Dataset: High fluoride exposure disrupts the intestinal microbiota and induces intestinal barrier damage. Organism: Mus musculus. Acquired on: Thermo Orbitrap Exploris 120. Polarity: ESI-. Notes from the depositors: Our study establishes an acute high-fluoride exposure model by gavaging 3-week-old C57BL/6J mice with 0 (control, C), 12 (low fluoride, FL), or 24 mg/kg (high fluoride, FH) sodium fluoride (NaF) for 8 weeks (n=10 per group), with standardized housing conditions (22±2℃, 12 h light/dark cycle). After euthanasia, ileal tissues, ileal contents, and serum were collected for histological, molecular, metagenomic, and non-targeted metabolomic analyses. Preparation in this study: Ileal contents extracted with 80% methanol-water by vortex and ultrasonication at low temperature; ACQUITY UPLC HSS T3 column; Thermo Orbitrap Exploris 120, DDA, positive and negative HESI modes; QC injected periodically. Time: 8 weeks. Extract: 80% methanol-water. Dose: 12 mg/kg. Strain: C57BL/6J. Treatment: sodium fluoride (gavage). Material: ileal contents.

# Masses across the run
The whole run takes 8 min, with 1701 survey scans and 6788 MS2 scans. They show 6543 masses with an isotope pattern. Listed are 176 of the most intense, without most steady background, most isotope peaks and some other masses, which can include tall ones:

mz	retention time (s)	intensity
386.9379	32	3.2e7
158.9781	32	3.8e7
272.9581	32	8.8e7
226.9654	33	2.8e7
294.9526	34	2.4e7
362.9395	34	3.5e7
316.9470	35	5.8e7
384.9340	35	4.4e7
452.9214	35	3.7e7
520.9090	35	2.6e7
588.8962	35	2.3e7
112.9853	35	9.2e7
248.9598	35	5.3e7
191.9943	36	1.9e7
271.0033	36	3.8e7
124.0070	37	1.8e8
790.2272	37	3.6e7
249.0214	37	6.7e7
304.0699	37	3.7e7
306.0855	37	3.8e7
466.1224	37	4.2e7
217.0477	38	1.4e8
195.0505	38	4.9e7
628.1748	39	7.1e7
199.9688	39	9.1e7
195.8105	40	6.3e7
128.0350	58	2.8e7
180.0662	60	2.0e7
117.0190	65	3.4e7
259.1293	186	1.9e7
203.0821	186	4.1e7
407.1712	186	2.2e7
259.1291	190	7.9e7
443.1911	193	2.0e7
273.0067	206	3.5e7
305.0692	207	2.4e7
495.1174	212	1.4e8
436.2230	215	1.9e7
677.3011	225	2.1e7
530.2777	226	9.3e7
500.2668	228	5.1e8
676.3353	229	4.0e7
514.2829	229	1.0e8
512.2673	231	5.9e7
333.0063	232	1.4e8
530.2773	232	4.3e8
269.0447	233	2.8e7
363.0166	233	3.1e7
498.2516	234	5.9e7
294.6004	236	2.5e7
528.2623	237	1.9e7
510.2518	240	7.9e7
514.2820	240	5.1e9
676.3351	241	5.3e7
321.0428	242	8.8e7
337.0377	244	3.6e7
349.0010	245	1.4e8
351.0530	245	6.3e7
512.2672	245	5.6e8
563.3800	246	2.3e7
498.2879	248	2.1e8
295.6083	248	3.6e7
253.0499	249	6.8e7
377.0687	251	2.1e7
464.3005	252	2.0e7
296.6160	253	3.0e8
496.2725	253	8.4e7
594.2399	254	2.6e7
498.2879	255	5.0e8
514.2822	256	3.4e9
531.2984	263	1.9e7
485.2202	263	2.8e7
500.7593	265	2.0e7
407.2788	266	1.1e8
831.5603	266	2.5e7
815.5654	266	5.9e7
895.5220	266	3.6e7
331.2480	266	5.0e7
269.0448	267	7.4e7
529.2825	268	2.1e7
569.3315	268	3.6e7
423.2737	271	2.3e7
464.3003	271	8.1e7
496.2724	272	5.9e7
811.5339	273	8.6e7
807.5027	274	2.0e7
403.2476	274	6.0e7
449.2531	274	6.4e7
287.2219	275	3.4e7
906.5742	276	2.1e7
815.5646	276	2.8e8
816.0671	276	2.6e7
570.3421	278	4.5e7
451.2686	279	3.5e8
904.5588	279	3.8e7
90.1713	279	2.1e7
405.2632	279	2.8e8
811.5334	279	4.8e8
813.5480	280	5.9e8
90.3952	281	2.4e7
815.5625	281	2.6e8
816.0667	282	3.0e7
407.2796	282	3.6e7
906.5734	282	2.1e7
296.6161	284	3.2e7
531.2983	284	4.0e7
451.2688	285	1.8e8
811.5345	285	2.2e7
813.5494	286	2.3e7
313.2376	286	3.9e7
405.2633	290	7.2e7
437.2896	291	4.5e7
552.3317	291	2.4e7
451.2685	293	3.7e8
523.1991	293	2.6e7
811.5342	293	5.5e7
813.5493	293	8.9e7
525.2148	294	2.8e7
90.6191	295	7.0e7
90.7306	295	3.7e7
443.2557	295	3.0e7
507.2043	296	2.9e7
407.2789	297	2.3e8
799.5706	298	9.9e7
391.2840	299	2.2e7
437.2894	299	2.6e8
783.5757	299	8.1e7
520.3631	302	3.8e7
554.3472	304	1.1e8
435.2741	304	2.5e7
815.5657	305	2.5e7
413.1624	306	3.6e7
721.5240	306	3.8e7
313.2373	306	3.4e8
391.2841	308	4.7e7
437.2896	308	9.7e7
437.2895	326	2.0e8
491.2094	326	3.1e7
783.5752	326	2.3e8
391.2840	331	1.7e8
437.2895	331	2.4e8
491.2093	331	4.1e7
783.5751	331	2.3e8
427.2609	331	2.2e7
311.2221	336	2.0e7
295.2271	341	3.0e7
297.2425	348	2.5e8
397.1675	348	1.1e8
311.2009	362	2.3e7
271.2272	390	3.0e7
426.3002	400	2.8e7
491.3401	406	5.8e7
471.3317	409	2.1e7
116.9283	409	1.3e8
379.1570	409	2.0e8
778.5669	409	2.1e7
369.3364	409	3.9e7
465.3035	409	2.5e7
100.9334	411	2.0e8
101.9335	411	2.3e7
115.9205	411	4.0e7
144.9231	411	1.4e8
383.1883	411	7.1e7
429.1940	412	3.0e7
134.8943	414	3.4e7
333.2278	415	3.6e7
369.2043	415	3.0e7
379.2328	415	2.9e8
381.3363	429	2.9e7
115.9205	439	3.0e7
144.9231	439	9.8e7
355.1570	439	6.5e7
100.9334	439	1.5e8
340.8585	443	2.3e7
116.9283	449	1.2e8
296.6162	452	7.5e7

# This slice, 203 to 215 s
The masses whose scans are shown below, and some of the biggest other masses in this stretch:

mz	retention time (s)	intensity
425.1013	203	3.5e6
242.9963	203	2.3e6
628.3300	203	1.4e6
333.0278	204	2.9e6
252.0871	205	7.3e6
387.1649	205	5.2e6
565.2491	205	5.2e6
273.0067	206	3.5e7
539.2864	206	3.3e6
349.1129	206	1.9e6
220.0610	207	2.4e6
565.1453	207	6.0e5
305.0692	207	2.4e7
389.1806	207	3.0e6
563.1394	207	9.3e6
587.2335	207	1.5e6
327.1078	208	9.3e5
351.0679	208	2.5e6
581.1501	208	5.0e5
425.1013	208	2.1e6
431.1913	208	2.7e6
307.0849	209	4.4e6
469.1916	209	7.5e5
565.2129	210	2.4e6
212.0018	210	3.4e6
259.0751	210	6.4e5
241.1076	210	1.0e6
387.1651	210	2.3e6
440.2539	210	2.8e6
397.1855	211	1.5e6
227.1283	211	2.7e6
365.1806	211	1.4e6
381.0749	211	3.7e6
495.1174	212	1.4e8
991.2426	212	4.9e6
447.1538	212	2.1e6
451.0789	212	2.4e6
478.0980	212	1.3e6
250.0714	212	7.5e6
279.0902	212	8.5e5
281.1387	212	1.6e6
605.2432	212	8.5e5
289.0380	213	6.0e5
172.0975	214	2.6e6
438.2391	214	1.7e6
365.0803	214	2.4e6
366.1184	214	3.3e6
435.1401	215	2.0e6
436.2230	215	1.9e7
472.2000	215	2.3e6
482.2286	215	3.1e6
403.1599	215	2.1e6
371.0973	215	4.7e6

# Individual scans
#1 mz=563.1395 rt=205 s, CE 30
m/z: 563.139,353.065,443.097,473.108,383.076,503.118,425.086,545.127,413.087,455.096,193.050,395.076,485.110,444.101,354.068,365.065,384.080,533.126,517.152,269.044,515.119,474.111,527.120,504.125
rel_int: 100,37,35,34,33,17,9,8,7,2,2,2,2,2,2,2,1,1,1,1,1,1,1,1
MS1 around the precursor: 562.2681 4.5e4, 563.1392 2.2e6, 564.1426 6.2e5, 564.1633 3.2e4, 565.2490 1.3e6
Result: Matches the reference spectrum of Isoschaftoside. Formula C26H28O14, ion [M-H]-, structure O=c1cc(-c2ccc(O)cc2)oc2c(C3OC(CO)C(O)C(O)C3O)c(O)c(C3OCC(O)C(O)C3O)c(O)c12. Compound class: Phenylpropanoids and polyketides / Flavonoids.
Fragment ions:
- 353.065 C19H13O7-
- 365.065 C20H13O7-
- 383.076 C20H15O8-
- 395.076 C21H15O8-
- 413.087 C21H17O9-
- 425.086 C22H17O9-
- 443.097 C22H19O10-
- 455.096 C23H19O10-
- 473.108 C23H21O11- loss of C3H6O3
- 503.118 C24H23O12- loss of C2H4O2
- 515.119 C25H23O12- loss of CH4O2
- 563.139 precursor

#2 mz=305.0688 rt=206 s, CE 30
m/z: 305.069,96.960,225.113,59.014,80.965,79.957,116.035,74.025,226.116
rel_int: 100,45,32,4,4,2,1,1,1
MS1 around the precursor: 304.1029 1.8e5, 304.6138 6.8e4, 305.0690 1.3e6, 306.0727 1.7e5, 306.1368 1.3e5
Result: Ion C12H17O7S-, likely [M-H]- of C12H18O7S; structure open.
Fragment ions:
- 59.014 C2H3O2-
- 80.965 HO3S-
- 96.960 HO4S-
- 225.113 C12H17O4- loss of SO3
- 305.069 precursor

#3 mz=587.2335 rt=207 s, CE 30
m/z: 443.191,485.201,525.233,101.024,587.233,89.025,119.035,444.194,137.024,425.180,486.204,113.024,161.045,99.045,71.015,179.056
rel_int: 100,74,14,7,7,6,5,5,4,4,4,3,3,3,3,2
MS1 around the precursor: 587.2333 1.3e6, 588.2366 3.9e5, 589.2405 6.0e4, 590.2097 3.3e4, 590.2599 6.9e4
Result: Ion C27H39O14-, likely [M-H]- of C27H40O14; structure open.
Fragment ions:
- 101.024 C4H5O3-
- 119.035 C4H7O4-
- 137.024 C7H5O3-
- 425.180 C21H29O9-
- 443.191 C21H31O10-
- 485.201 C23H33O11-
- 525.233 C26H37O11- loss of CH2O3
- 587.233 precursor

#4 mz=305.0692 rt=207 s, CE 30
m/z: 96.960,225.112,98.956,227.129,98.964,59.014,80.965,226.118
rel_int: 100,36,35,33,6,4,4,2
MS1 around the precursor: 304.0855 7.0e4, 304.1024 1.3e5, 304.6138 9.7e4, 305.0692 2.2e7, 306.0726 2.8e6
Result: Ion C12H17O7S-, likely [M-H]- of C12H18O7S; structure open.
Structure candidates for C12H18O7S [M-H]-, most likely first:
- Sulfo jasmonate, O=C(O)CC1CCC(=O)C1CC=CCCOS(=O)(=O)O 0.18
- none of these 0.82
Fragment ions:
- 59.014 C2H3O2-
- 80.965 HO3S-
- 96.960 HO4S-
- 225.112 C12H17O4- loss of SO3

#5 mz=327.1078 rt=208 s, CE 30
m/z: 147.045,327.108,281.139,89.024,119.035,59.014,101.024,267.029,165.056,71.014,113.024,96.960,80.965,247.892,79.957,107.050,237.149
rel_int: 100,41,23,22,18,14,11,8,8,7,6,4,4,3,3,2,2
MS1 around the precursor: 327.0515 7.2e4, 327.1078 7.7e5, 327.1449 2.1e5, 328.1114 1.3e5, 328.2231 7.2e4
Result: Ion C15H19O8-, likely [M-H]- of C15H20O8; structure open.
Structure candidates for C15H20O8 [M-H]-, most likely first:
- O=C(O)C(Cc1ccccc1)OC1OC(CO)C(O)C(O)C1O (in silico) 0.22
- none of these 0.78
Fragment ions:
- 59.014 C2H3O2-
- 71.014 C3H3O2-
- 89.024 C3H5O3-
- 101.024 C4H5O3-
- 113.024 C5H5O3-
- 119.035 C4H7O4-
- 147.045 C9H7O2-
- 165.056 C9H9O3-
- 327.108 precursor

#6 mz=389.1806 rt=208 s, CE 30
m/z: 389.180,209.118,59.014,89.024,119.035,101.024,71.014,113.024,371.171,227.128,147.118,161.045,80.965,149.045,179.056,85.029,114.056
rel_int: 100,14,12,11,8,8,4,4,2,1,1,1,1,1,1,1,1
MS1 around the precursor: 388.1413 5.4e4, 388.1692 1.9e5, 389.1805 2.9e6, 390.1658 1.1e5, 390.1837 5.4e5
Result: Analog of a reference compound (CC1=C(COC2OC(CO)C(O)C(O)C2O)C(C(CO)C(=O)O)CC1); mass difference +28.0313, +C2H4. Formula C18H30O9, [M-H]-. The scaffold is a hypothesis.
Fragment ions:
- 59.014 C2H3O2-
- 71.014 C3H3O2-
- 85.029 C4H5O2-
- 89.024 C3H5O3-
- 101.024 C4H5O3-
- 113.024 C5H5O3-
- 119.035 C4H7O4-
- 147.118 C11H15-
- 149.045 C5H9O5-
- 161.045 C6H9O5-
- 179.056 C6H11O6-
- 209.118 C12H17O3-
- 227.128 C12H19O4-
- 371.171 C18H27O8- loss of H2O
- 389.180 precursor

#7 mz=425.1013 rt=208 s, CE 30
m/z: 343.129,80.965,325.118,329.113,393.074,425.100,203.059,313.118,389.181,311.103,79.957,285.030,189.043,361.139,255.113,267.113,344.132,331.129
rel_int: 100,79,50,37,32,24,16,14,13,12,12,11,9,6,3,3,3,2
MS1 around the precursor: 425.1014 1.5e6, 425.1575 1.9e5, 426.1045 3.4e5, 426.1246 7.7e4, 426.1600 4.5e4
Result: Ion C18H21N2O8S-, likely [M-H]- of C18H22N2O8S; structure open.
Fragment ions:
- 80.965 HO3S-
- 203.059 C11H9NO3-•
- 285.030 C11H11NO6S-•
- 311.103 C17H15N2O4-
- 313.118 C17H17N2O4-
- 325.118 C18H17N2O4-
- 329.113 C17H17N2O5- loss of CH4O3S
- 343.129 C18H19N2O5- loss of H2O3S
- 361.139 C18H21N2O6- loss of O2S
- 393.074 C17H17N2O7S- loss of CH4O
- 425.100 precursor

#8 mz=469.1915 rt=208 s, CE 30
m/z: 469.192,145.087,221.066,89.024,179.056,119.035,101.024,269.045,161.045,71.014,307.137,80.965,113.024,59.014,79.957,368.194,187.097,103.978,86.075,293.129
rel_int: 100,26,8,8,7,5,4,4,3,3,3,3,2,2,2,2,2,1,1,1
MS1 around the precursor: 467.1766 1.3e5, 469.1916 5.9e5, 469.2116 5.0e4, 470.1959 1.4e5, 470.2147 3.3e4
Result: Ion C19H33O13-, likely [M-H]- of C19H34O13; structure open. Likely class: Fatty Acyls.
Fragment ions:
- 59.014 C2H3O2-
- 71.014 C3H3O2-
- 89.024 C3H5O3-
- 101.024 C4H5O3-
- 113.024 C5H5O3-
- 119.035 C4H7O4-
- 145.087 C7H13O3-
- 161.045 C6H9O5-
- 179.056 C6H11O6-
- 187.097 C9H15O4-
- 221.066 C8H13O7-
- 469.192 precursor

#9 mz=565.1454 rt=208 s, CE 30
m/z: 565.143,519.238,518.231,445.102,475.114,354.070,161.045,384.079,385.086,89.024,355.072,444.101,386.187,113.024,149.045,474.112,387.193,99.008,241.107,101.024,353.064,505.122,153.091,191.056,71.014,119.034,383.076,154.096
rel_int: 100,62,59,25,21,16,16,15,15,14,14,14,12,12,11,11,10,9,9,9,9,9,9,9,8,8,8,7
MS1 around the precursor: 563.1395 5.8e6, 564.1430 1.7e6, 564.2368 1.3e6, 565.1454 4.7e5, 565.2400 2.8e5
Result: No annotation.

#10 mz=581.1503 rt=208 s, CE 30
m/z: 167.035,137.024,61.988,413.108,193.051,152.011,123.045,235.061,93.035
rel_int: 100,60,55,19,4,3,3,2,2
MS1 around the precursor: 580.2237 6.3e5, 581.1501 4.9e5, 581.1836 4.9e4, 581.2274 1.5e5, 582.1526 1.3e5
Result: Ion formula probably C26H29O15-.
Fragment ions:
- 137.024 C7H5O3-
- 167.035 C8H7O4-
- 413.108 C18H21O11-

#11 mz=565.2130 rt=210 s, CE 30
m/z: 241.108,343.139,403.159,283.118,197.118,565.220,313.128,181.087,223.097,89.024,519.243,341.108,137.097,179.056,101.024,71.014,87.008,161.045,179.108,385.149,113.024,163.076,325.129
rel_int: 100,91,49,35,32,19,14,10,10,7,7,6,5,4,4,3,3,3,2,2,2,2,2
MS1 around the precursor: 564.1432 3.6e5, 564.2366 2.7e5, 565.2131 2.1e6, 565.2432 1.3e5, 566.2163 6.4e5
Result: Ion formula C24H37O15-; adduct and structure open.
Fragment ions:
- 89.024 C3H5O3-
- 101.024 C4H5O3-
- 137.097 C9H13O-
- 179.056 C6H11O6-
- 181.087 C10H13O3-
- 197.118 C11H17O3-
- 223.097 C12H15O4-
- 241.108 C12H17O5-
- 283.118 C14H19O6-
- 313.128 C15H21O7-
- 341.108 C12H21O11-
- 343.139 C16H23O8-
- 403.159 C18H27O10-

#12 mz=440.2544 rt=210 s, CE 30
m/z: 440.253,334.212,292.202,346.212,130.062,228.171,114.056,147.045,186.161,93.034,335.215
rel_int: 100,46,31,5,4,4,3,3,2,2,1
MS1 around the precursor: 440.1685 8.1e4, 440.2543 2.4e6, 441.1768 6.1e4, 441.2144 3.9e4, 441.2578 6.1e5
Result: Formula C25H35N3O4 ([M-H]-), rings plus double bonds: 10. No structure assigned.
Fragment ions:
- 93.034 C6H5O-
- 114.056 C5H8NO2-
- 130.062 C4H8N3O2-
- 147.045 C9H7O2-
- 186.161 C9H20N3O-
- 228.171 C11H22N3O2-
- 292.202 C16H26N3O2-
- 334.212 C18H28N3O3-
- 346.212 C19H28N3O3- loss of C6H6O
- 440.253 precursor

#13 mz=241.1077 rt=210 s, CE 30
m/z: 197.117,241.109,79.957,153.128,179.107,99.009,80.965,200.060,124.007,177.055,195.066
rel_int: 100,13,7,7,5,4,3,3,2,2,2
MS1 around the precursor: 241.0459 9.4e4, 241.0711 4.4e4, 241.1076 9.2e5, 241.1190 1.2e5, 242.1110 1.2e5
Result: Comes out with scan 11, whose fragments include this mass, so it may be a piece broken off in the ion source. From this scan alone: Ion C12H17O5-, likely [M-H]- of C12H18O5; structure open.
Fragment ions:
- 99.009 C4H3O3-
- 153.128 C10H17O- loss of C2O4
- 179.107 C11H15O2- loss of CH2O3
- 197.117 C11H17O3- loss of CO2
- 241.109 precursor

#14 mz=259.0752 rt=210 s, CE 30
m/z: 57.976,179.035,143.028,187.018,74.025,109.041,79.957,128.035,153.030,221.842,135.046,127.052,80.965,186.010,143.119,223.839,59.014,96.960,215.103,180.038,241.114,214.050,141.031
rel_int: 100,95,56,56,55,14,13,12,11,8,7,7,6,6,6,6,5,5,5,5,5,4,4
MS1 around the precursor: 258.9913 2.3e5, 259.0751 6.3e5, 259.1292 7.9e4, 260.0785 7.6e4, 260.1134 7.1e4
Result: Ion formula probably C10H15N2O4S-.
Fragment ions:
- 57.976 CNS-
- 59.014 C2H3O2-
- 74.025 C2H4NO2-
- 80.965 HO3S-
- 96.960 HO4S-
- 109.041 C5H5N2O-
- 127.052 C5H7N2O2-
- 128.035 C5H6NO3-
- 135.046 C8H7O2-
- 141.031 C5H5N2O3-
- 143.028 C5H7N2OS-
- 143.119 C7H15N2O-
- 153.030 C6H5N2O3-
- 179.035 C9H7O4-
- 187.018 C6H7N2O3S- loss of C4H8O
- 215.103 C9H15N2O4- loss of CS

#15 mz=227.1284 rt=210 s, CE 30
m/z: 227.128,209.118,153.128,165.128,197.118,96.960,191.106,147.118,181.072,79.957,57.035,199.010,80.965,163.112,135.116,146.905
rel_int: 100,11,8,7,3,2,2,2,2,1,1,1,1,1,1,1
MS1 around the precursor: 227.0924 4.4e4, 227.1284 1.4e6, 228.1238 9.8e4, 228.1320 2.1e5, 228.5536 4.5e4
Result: Ion C12H19O4-, likely [M-H]- of C12H20O4; structure open.
Fragment ions:
- 57.035 C3H5O-
- 147.118 C11H15- loss of CH4O4
- 153.128 C10H17O- loss of C2H2O3
- 163.112 C11H15O- loss of CH2O2 + H2O
- 165.128 C11H17O- loss of CH2O3
- 191.106 C12H15O2- loss of 2 H2O
- 197.118 C11H17O3- loss of CH2O
- 209.118 C12H17O3- loss of H2O
- 227.128 precursor

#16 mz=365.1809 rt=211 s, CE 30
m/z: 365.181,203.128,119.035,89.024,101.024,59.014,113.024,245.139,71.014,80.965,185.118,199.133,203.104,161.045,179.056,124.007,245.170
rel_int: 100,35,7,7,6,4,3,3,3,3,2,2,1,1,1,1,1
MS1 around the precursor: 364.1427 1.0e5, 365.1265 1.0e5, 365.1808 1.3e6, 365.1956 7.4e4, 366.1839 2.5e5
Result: Ion formula C16H29O9-; adduct and structure open.
Fragment ions:
- 59.014 C2H3O2-
- 71.014 C3H3O2-
- 89.024 C3H5O3-
- 101.024 C4H5O3-
- 113.024 C5H5O3-
- 119.035 C4H7O4-
- 185.118 C10H17O3-
- 199.133 C11H19O3-
- 203.128 C10H19O4-
- 245.139 C12H21O5-
- 365.181 precursor

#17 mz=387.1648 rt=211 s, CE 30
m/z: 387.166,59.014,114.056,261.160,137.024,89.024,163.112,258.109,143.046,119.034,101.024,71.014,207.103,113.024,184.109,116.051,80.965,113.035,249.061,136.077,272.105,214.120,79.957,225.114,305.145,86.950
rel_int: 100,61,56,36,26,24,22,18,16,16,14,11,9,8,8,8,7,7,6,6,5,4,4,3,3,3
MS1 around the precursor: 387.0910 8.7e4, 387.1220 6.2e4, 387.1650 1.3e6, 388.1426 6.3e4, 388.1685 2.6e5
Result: Ion C18H27O9-, likely [M-H]- of C18H28O9; structure open. Likely class: Fatty Acyls.
Fragment ions:
- 59.014 C2H3O2-
- 71.014 C3H3O2-
- 89.024 C3H5O3-
- 101.024 C4H5O3-
- 113.024 C5H5O3-
- 119.034 C4H7O4-
- 137.024 C7H5O3-
- 163.112 C11H15O-
- 207.103 C12H15O3-
- 249.061 C9H13O8-
- 387.166 precursor

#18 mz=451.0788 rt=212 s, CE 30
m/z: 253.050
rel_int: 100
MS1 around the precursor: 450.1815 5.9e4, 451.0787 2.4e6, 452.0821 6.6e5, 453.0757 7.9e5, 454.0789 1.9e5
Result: Ion C21H20ClO9-, likely [M+Cl]- of C21H20O9; structure open.
Structure candidates for C21H20O9 [M+Cl]-, most likely first:
- Daidzin, O=c1c(-c2ccc(O)cc2)coc2cc(OC3OC(CO)C(O)C(O)C3O)ccc12 0.10
- O=c1cc(-c2ccccc2)oc2cc(OC3OC(CO)C(O)C(O)C3O)cc(O)c12 0.06
- Toringin, O=c1cc(-c2ccccc2)oc2cc(O)cc(OC3OC(CO)C(O)C(O)C3O)c12 0.03
- none of these 0.81
Fragment ions:
- 253.050 C15H9O4-

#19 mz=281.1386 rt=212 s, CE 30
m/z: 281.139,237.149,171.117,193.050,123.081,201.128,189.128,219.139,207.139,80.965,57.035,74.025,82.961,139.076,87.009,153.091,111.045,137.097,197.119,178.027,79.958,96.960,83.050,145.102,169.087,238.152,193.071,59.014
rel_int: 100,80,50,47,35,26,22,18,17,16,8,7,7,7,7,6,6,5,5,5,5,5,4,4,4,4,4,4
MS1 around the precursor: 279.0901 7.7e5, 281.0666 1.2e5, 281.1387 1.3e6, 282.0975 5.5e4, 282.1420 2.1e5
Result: Ion C15H21O5-, likely [M-H]- of C15H22O5; structure open. Likely class: Prenol lipids.
Structure candidates for C15H22O5 [M-H]-, most likely first:
- CC(C=CC1(O)C2(C)COC1(C)CC(O)C2)=CC(=O)O 0.43
- CC(C=CC1CC2(CO2)CC(CC(=O)O)O1)=CCCO 0.09
- none of these 0.48
Fragment ions:
- 57.035 C3H5O-
- 59.014 C2H3O2-
- 83.050 C5H7O-
- 87.009 C3H3O3-
- 111.045 C6H7O2-
- 123.081 C8H11O-
- 137.097 C9H13O-
- 139.076 C8H11O2-
- 145.102 C11H13-
- 153.091 C9H13O2-
- 169.087 C9H13O3-
- 171.117 C13H15-
- 189.128 C13H17O- loss of C2H4O4
- 193.050 C10H9O4- loss of C5H12O
- 201.128 C14H17O- loss of CH4O4
- 207.139 C13H19O2- loss of C2H2O3
- 219.139 C14H19O2- loss of CH2O3
- 237.149 C14H21O3- loss of CO2
- 281.139 precursor

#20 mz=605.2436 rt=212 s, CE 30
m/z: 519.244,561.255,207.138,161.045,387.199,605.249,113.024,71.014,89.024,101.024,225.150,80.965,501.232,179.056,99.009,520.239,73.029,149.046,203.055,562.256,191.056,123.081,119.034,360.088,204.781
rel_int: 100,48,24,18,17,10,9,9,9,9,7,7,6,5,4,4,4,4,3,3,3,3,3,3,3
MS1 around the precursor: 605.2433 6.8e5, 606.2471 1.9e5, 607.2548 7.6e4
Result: Ion formula C27H41O15-; adduct and structure open.
Fragment ions:
- 71.014 C3H3O2-
- 89.024 C3H5O3-
- 99.009 C4H3O3-
- 101.024 C4H5O3-
- 113.024 C5H5O3-
- 161.045 C6H9O5-
- 179.056 C6H11O6-
- 207.138 C13H19O2-
- 225.150 C13H21O3-
- 501.232 C24H37O11-
- 519.244 C24H39O12- loss of C3H2O3
- 561.255 C26H41O13- loss of CO2
- 605.249 precursor

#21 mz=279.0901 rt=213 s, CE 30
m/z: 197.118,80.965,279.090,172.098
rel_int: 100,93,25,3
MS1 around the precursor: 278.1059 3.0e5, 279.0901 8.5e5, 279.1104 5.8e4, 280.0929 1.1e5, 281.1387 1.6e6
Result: Ion formula C11H19O6S-; adduct and structure open.
Fragment ions:
- 80.965 HO3S-
- 197.118 C11H17O3- loss of H2O3S
- 279.090 precursor

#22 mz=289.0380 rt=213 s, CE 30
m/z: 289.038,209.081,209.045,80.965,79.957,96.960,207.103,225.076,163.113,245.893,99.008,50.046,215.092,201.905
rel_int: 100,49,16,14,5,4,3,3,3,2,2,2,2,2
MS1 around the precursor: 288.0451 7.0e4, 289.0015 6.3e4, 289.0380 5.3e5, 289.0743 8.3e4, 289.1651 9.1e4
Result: Ion C11H13O7S-, likely [M-H]- of C11H14O7S; structure open.
Fragment ions:
- 80.965 HO3S-
- 96.960 HO4S-
- 99.008 C4H3O3-
- 209.045 C10H9O5- loss of CH4O2S
- 209.081 C11H13O4- loss of SO3
- 225.076 C11H13O5- loss of O2S
- 289.038 precursor

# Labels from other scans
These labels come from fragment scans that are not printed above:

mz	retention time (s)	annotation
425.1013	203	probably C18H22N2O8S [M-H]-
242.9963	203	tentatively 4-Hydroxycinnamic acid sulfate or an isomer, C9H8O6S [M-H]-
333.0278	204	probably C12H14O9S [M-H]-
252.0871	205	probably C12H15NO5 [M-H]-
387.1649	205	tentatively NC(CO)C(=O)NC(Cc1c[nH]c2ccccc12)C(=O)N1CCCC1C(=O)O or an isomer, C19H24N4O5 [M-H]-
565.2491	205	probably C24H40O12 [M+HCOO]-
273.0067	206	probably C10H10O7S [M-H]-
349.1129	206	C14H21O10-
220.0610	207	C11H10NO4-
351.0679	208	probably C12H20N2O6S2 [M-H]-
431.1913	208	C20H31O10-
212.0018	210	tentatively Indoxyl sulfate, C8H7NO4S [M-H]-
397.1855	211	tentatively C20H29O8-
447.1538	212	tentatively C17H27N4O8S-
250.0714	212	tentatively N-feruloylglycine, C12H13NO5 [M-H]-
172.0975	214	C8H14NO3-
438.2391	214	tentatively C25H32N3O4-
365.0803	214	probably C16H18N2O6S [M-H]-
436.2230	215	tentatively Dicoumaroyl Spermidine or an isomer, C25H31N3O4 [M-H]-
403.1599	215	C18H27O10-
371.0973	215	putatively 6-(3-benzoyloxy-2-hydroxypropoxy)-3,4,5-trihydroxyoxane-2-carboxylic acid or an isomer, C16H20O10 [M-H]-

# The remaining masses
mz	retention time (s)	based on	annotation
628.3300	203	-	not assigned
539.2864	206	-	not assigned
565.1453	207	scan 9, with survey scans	probably an isotope peak of 563.1394
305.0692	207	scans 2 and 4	probably C12H18O7S [M-H]-
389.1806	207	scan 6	probably C18H30O9 [M-H]-
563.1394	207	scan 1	putatively Isoschaftoside, C26H28O14 [M-H]-
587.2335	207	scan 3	probably C27H40O14 [M-H]-
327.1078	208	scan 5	probably C15H20O8 [M-H]-
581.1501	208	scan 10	tentatively C26H29O15-
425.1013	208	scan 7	probably C18H22N2O8S [M-H]-
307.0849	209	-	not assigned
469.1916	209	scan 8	probably C19H34O13 [M-H]-
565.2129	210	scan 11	C24H37O15-
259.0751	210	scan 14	tentatively C10H15N2O4S-
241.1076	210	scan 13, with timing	C12H17O5-, probably an in-source fragment of the molecule that gives 565.2129 (C24H37O15-)
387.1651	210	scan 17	probably C18H28O9 [M-H]-
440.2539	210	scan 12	probably C25H35N3O4 [M-H]-
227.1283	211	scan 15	probably C12H20O4 [M-H]-
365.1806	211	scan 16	C16H29O9-
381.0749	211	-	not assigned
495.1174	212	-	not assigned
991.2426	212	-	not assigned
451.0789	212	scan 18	probably C21H20O9 [M+Cl]-
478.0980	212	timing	probably [M+NO3]- of the molecule that gives 451.0789 (C21H20O9)
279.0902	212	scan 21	C11H19O6S-
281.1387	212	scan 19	probably C15H22O5 [M-H]-
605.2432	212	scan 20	C27H41O15-
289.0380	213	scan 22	probably C11H14O7S [M-H]-
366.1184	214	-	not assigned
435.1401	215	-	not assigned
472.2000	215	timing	probably [M+Cl]- of the molecule that gives 436.2230 (tentatively Dicoumaroyl Spermidine or an isomer)
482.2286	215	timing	probably [M+HCOO]- of the molecule that gives 436.2230 (tentatively Dicoumaroyl Spermidine or an isomer)

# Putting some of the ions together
- At 212 s, 2 masses probably come from one molecule, C21H20O9: 451.0789 [M+Cl]- and 478.0980 [M+NO3]-.
- At 215 s, 3 masses probably come from one molecule, tentatively Dicoumaroyl Spermidine or an isomer (C25H31N3O4): 436.2230 [M-H]-, 482.2286 [M+HCOO]- and 472.2000 [M+Cl]-.